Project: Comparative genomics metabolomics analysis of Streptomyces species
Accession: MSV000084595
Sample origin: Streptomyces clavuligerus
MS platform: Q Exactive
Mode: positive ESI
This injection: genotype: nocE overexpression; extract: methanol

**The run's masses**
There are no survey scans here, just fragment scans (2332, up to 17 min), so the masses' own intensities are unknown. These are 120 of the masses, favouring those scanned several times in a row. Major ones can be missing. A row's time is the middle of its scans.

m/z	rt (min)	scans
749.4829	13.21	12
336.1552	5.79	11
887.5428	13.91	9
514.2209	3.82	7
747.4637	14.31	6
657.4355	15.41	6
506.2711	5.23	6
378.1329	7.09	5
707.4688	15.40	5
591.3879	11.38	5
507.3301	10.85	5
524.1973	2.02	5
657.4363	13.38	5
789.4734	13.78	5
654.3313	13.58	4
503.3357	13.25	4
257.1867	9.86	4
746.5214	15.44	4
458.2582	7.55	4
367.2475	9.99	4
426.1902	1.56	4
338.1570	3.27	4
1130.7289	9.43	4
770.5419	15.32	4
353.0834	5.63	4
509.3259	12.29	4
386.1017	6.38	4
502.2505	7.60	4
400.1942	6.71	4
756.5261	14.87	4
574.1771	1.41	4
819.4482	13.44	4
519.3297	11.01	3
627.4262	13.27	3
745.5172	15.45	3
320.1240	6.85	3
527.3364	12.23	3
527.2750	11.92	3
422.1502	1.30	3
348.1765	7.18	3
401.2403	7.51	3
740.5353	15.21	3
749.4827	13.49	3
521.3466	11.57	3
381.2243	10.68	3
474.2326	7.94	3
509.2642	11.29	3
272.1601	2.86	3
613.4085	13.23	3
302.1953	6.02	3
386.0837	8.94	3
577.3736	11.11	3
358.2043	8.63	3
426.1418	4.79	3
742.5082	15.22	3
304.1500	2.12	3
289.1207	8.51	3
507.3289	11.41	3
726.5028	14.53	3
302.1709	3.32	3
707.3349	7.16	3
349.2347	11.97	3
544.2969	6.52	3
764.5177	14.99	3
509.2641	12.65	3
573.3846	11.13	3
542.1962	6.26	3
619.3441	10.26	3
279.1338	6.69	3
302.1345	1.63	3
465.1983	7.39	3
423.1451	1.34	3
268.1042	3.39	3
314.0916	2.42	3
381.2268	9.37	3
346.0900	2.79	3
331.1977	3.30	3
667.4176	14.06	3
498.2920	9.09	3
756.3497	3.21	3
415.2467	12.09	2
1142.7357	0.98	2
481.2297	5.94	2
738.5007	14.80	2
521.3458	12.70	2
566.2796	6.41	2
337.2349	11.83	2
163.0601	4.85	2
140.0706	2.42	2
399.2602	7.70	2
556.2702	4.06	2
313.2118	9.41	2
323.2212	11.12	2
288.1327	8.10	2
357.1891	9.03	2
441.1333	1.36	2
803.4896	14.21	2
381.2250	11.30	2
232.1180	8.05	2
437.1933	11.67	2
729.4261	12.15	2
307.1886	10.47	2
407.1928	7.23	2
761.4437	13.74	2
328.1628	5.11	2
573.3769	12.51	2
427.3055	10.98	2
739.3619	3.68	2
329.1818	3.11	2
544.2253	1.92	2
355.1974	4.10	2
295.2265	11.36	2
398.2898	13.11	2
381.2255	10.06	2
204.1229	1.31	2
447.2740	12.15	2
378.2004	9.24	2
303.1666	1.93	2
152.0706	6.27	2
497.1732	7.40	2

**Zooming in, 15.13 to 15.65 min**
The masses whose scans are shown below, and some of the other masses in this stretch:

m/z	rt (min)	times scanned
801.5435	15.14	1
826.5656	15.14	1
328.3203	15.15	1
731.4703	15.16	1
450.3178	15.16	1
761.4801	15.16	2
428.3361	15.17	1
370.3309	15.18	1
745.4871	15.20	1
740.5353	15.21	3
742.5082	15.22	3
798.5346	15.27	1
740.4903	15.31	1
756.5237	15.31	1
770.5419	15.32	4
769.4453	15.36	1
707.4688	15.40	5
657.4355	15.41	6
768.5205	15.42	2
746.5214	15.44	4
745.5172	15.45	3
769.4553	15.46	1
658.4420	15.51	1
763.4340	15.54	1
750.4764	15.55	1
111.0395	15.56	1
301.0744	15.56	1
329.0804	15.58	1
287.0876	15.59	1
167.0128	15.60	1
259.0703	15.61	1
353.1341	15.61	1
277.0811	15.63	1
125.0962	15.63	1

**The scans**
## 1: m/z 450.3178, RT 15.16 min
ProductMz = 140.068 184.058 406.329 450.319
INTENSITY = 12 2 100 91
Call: The ion is C24H45NNaO5+. Another ion of the same compound would help confirm this. (p = 0.96).
Annotated peaks:
450.319 = C24H45NNaO5+ precursor
406.329 = C23H45NNaO3+ loss of CO2
140.068 = C5H11NNaO2+

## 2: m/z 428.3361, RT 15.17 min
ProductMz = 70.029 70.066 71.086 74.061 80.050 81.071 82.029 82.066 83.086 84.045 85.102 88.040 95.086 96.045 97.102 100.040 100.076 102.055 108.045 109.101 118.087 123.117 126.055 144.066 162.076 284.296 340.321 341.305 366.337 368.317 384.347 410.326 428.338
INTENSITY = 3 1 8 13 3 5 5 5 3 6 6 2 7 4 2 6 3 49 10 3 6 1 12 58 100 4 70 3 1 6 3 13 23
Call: The ion is C24H46NO5+. (p = 1.00).
Annotated peaks:
428.338 = C24H46NO5+ precursor
410.326 = C24H44NO4+ loss of H2O
368.317 = C22H42NO3+ loss of C2H4O2
340.321 = C21H42NO2+ loss of C3H4O3
162.076 = C6H12NO4+
144.066 = C6H10NO3+
126.055 = C6H8NO2+
118.087 = C5H12NO2+
108.045 = C6H6NO+
102.055 = C4H8NO2+
100.040 = C4H6NO2+
95.086 = C7H11+
85.102 = C6H13+
84.045 = C4H6NO+
82.066 = C5H8N+
82.029 = C4H4NO+
81.071 = C6H9+
74.061 = C3H8NO+
71.086 = C5H11+

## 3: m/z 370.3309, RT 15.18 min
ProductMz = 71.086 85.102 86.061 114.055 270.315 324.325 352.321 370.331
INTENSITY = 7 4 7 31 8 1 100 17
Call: The ion is C22H44NO3+. (p = 0.98).
Annotated peaks:
370.331 = C22H44NO3+ precursor
352.321 = C22H42NO2+ loss of H2O
270.315 = C18H40N+
114.055 = C5H8NO2+
86.061 = C4H8NO+
85.102 = C6H13+
71.086 = C5H11+

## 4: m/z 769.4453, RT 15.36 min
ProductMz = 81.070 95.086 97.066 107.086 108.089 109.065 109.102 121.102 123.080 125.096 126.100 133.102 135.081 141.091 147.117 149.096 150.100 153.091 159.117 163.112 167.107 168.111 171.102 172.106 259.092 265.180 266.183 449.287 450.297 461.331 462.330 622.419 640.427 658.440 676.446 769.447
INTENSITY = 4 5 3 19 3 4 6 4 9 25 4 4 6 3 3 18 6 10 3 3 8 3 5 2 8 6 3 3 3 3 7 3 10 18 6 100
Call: Low-mass fragments fit 171.102 C9H15O3+, 167.107 C10H15O2+, 163.112 C11H15O+, 159.117 C12H15+, 149.096 C10H13O+, 147.117 C11H15+, 141.091 C8H13O2+, 135.081 C9H11O+, 133.102 C10H13+, 125.096 C8H13O+, 123.080 C8H11O+, 109.102 C8H13+, 109.065 C7H9O+, 107.086 C8H11+, 81.070 C6H9+.

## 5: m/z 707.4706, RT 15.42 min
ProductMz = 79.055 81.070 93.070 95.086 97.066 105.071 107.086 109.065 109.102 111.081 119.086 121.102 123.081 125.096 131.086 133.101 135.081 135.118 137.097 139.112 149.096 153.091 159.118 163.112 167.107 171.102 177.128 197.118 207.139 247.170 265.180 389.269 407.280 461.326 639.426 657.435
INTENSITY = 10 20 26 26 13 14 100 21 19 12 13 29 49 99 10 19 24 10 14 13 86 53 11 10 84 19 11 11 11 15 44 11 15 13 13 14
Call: The ion is C40H67O10+. (p = 0.93).
Annotated peaks:
657.435 = C39H61O8+
639.426 = C39H59O7+
461.326 = C28H45O5+
407.280 = C24H39O5+
389.269 = C24H37O4+
265.180 = C16H25O3+
247.170 = C16H23O2+
197.118 = C11H17O3+
177.128 = C12H17O+
171.102 = C9H15O3+
167.107 = C10H15O2+
163.112 = C11H15O+
159.118 = C12H15+
153.091 = C9H13O2+
149.096 = C10H13O+
139.112 = C9H15O+
137.097 = C9H13O+
135.118 = C10H15+
135.081 = C9H11O+
133.101 = C10H13+
131.086 = C10H11+
125.096 = C8H13O+
123.081 = C8H11O+
121.102 = C9H13+
119.086 = C9H11+
111.081 = C7H11O+
109.102 = C8H13+
109.065 = C7H9O+
107.086 = C8H11+
105.071 = C8H9+
97.066 = C6H9O+
95.086 = C7H11+
93.070 = C7H9+
81.070 = C6H9+
79.055 = C6H7+

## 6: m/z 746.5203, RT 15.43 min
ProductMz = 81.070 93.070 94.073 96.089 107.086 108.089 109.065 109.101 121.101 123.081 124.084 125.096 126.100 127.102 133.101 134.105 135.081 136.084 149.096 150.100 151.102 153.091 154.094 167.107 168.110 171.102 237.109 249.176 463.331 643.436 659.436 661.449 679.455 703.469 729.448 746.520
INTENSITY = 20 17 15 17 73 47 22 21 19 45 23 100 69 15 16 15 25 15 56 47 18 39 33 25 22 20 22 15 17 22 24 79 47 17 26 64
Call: Best ion formula, uncertain: C43H72NO9+. (p = 0.51).
Annotated peaks:
746.520 = C43H72NO9+ precursor
661.449 = C42H61O6+
643.436 = C42H59O5+
463.331 = C27H45NO5+•
171.102 = C9H15O3+
167.107 = C10H15O2+
153.091 = C9H13O2+
149.096 = C10H13O+
135.081 = C9H11O+
133.101 = C10H13+
125.096 = C8H13O+
123.081 = C8H11O+
121.101 = C9H13+
109.101 = C8H13+
109.065 = C7H9O+
107.086 = C8H11+
93.070 = C7H9+
81.070 = C6H9+

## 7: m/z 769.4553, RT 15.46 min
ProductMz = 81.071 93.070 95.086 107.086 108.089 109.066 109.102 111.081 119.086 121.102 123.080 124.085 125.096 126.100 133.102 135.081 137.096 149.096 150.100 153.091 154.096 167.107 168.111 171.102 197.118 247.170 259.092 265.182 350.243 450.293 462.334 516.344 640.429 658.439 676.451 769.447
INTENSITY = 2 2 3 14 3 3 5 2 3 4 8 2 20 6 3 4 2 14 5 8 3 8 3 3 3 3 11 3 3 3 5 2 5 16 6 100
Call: Low-mass fragments fit 167.107 C10H15O2+, 149.096 C10H13O+, 137.096 C9H13O+, 133.102 C10H13+, 125.096 C8H13O+, 123.080 C8H11O+, 111.081 C7H11O+, 107.086 C8H11+, 93.070 C7H9+.

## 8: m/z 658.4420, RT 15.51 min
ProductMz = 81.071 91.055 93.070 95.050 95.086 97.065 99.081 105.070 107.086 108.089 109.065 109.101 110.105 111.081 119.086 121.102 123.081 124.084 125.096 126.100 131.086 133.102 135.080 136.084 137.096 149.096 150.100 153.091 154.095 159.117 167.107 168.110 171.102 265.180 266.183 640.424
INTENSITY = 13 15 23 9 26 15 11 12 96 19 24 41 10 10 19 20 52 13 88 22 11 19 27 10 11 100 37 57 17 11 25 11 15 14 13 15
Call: Low-mass fragments fit 171.102 C9H15O3+, 159.117 C12H15+, 149.096 C10H13O+, 137.096 C9H13O+, 135.080 C9H11O+, 133.102 C10H13+, 131.086 C10H11+, 125.096 C8H13O+, 123.081 C8H11O+, 121.102 C9H13+, 119.086 C9H11+, 111.081 C7H11O+, 109.101 C8H13+, 109.065 C7H9O+, 107.086 C8H11+, 105.070 C8H9+, 99.081 C6H11O+, 97.065 C6H9O+, 95.086 C7H11+, 95.050 C6H7O+, 93.070 C7H9+, 91.055 C7H7+. Tentative formulas, best first: C37H60N3O7+, score 0.31.

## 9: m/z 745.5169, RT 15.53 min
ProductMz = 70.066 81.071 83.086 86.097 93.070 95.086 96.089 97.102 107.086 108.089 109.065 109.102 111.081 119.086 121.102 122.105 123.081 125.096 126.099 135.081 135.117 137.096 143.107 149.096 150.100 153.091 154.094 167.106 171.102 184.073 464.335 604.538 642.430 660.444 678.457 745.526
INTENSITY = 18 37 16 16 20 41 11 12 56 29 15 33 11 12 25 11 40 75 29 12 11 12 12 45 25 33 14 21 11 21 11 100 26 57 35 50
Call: Low-mass fragments fit 171.102 C9H15O3+, 153.091 C9H13O2+, 149.096 C10H13O+, 143.107 C8H15O2+, 137.096 C9H13O+, 135.117 C10H15+, 135.081 C9H11O+, 125.096 C8H13O+, 123.081 C8H11O+, 121.102 C9H13+, 119.086 C9H11+, 111.081 C7H11O+, 109.102 C8H13+, 109.065 C7H9O+, 107.086 C8H11+, 95.086 C7H11+, 93.070 C7H9+.

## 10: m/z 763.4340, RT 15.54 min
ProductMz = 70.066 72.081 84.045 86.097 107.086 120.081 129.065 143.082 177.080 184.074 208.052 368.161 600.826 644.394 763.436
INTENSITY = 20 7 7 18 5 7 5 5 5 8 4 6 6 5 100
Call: Low-mass fragments fit 120.081 C8H10N+, 107.086 C8H11+, 86.097 C5H12N+, 84.045 C4H6NO+. Often a marker: 120.081 (phenylalanine immonium), 84.045 (glutamate or glutamine fragment); isomers are possible.

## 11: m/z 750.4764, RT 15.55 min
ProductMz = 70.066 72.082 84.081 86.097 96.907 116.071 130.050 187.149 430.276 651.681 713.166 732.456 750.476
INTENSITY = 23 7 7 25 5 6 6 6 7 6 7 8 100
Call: Best ion formula, uncertain: C39H69NNaO11+. Another ion of the same compound would help confirm this. (p = 0.68).
Annotated peaks:
750.476 = C39H69NNaO11+ precursor
187.149 = C14H19+
130.050 = C5H8NO3+
116.071 = C5H10NO2+
86.097 = C5H12N+
84.081 = C5H10N+
72.082 = C4H10N+
70.066 = C4H8N+

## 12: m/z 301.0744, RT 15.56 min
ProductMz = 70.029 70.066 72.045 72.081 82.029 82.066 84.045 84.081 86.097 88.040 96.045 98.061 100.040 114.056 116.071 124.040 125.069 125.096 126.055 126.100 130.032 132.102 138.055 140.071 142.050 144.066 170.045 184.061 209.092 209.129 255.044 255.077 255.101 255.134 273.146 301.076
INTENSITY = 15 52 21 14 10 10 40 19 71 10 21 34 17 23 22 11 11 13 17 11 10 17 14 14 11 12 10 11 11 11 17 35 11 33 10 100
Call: Low-mass fragments fit 125.096 C8H13O+, 100.040 C4H6NO2+, 98.061 C5H8NO+, 88.040 C3H6NO2+, 86.097 C5H12N+, 84.081 C5H10N+, 82.066 C5H8N+, 82.029 C4H4NO+. Often a marker: 86.097 (leucine or isoleucine immonium), 84.081 (lysine or pipecolate immonium); isomers are possible.

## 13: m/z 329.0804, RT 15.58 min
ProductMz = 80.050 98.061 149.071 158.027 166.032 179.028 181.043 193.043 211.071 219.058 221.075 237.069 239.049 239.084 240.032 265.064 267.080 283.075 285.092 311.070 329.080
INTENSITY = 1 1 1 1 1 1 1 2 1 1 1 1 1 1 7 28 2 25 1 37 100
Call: Likely formula C13H16N2O6S ([M+H]+, ion C13H17N2O6S+). (p = 0.87). Class: Carboxylic acids and derivatives.
Annotated peaks:
329.080 = C13H17N2O6S+ precursor
311.070 = C13H15N2O5S+ loss of H2O
283.075 = C12H15N2O4S+ loss of CH2O2
267.080 = C12H15N2O3S+ loss of CH2O3
265.064 = C12H13N2O3S+ loss of CH2O2 + H2O
240.032 = C10H10NO4S+ loss of C3H7NO2
193.043 = C9H9N2OS+
Ranked candidates for C13H16N2O6S [M+H]+:
O=C(O)C1=NC(C(=O)O)CC(C=CNC(CCS)C(=O)O)=C1 (in silico) (20%)
something else (80%)

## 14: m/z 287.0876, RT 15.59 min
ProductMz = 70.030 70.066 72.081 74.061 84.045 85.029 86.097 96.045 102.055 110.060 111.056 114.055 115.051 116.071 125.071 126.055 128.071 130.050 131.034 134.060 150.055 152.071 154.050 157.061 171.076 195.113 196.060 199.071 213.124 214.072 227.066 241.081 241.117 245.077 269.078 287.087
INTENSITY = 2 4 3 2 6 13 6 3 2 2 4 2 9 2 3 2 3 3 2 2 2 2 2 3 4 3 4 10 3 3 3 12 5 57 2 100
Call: The ion is C11H15N2O7+. (p = 0.99). Class: Carboxylic acids and derivatives.
Annotated peaks:
287.087 = C11H15N2O7+ precursor
245.077 = C9H13N2O6+ loss of C2H2O
241.081 = C10H13N2O5+ loss of CH2O2
227.066 = C9H11N2O5+ loss of C2H4O2
214.072 = C9H12NO5+ loss of C2H3NO2
199.071 = C8H11N2O4+ loss of C3H4O3
196.060 = C9H10NO4+ loss of C2H5NO3
171.076 = C7H11N2O3+
157.061 = C6H9N2O3+
150.055 = C8H8NO2+
130.050 = C5H8NO3+
128.071 = C6H10NO2+
125.071 = C6H9N2O+
115.051 = C4H7N2O2+
114.055 = C5H8NO2+
111.056 = C5H7N2O+
96.045 = C5H6NO+
86.097 = C5H12N+
85.029 = C4H5O2+
84.045 = C4H6NO+
72.081 = C4H10N+
70.066 = C4H8N+

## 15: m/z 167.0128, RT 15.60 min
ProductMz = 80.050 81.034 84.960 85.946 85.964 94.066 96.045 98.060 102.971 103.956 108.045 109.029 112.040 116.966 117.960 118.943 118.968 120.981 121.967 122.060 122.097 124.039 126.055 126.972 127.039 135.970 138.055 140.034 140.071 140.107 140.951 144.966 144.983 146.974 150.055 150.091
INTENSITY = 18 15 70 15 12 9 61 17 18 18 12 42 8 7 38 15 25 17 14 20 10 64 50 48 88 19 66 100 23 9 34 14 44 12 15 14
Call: Likely inorganic or metal-containing ion. A better scan would help confirm this. (p = 0.78)

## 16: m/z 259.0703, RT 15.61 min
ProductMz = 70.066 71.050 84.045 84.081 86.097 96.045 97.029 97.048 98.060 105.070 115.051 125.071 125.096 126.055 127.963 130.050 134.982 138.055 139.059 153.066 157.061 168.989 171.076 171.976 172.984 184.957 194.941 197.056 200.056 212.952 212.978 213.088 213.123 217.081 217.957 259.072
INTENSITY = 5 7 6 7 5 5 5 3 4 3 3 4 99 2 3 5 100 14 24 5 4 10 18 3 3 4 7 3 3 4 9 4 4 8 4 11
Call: Best ion formula, uncertain: C9H17NaO5P+. Another ion of the same compound would help confirm this. (p = 0.81).
Annotated peaks:
259.072 = C9H17NaO5P+ precursor
134.982 = CH5NaO4P+
125.096 = C8H13O+
97.029 = C5H5O2+
71.050 = C4H7O+

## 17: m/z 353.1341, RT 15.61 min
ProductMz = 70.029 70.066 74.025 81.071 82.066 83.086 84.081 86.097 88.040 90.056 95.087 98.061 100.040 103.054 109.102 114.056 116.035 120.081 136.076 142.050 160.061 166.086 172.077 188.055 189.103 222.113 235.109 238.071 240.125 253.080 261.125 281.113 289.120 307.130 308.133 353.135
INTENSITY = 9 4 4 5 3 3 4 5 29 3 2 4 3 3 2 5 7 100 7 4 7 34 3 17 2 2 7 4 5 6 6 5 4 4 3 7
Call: Likely formula C16H20N2O7 ([M+H]+, ion C16H21N2O7+). (p = 0.96). Class: Carboxylic acids and derivatives.
Annotated peaks:
353.135 = C16H21N2O7+ precursor
281.113 = C13H17N2O5+ loss of C3H4O2
238.071 = C11H12NO5+
235.109 = C12H15N2O3+
188.055 = C7H10NO5+
166.086 = C9H12NO2+
160.061 = C6H10NO4+
142.050 = C6H8NO3+
136.076 = C8H10NO+
120.081 = C8H10N+
116.035 = C4H6NO3+
114.056 = C5H8NO2+
98.061 = C5H8NO+
88.040 = C3H6NO2+
86.097 = C5H12N+
81.071 = C6H9+
74.025 = C2H4NO2+
70.066 = C4H8N+
70.029 = C3H4NO+

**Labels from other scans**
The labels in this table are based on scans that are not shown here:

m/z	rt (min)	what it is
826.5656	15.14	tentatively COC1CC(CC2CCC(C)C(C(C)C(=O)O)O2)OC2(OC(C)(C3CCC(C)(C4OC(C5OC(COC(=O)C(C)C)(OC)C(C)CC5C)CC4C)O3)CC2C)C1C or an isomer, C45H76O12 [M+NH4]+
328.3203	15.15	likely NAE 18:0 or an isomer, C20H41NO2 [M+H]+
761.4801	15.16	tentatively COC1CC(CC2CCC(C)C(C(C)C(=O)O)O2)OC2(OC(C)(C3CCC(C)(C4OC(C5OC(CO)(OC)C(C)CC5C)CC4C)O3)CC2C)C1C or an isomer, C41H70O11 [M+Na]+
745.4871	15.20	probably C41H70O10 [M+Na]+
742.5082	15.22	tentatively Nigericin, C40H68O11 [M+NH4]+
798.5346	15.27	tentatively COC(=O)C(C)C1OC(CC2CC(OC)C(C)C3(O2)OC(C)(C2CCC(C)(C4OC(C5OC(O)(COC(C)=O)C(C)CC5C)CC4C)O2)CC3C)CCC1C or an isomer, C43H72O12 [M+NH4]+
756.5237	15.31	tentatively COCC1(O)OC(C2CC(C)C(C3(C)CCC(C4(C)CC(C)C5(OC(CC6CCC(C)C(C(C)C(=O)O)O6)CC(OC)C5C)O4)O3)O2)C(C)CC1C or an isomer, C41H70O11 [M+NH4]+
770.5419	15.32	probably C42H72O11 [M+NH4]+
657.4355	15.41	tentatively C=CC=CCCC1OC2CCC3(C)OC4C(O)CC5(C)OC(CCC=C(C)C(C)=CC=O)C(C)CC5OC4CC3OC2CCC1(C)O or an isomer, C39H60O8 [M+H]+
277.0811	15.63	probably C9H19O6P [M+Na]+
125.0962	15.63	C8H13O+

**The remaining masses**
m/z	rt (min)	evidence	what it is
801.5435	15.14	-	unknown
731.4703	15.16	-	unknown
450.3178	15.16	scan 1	probably C24H45NNaO5+
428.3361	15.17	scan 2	C24H46NO5+
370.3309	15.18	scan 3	C22H44NO3+
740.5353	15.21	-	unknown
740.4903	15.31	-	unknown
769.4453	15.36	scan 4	unknown
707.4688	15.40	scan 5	C40H67O10+
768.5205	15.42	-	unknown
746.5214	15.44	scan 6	tentatively C43H72NO9+
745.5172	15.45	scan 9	unknown
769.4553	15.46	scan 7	unknown
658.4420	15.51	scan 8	unknown
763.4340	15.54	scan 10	unknown
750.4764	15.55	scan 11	tentatively C39H69NNaO11+
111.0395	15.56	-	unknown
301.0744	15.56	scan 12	unknown
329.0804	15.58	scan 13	probably C13H16N2O6S [M+H]+
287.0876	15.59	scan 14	C11H15N2O7+
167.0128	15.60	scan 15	probably an inorganic or metal-containing ion
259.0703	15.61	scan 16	tentatively C9H17NaO5P+
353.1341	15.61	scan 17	probably C16H20N2O7 [M+H]+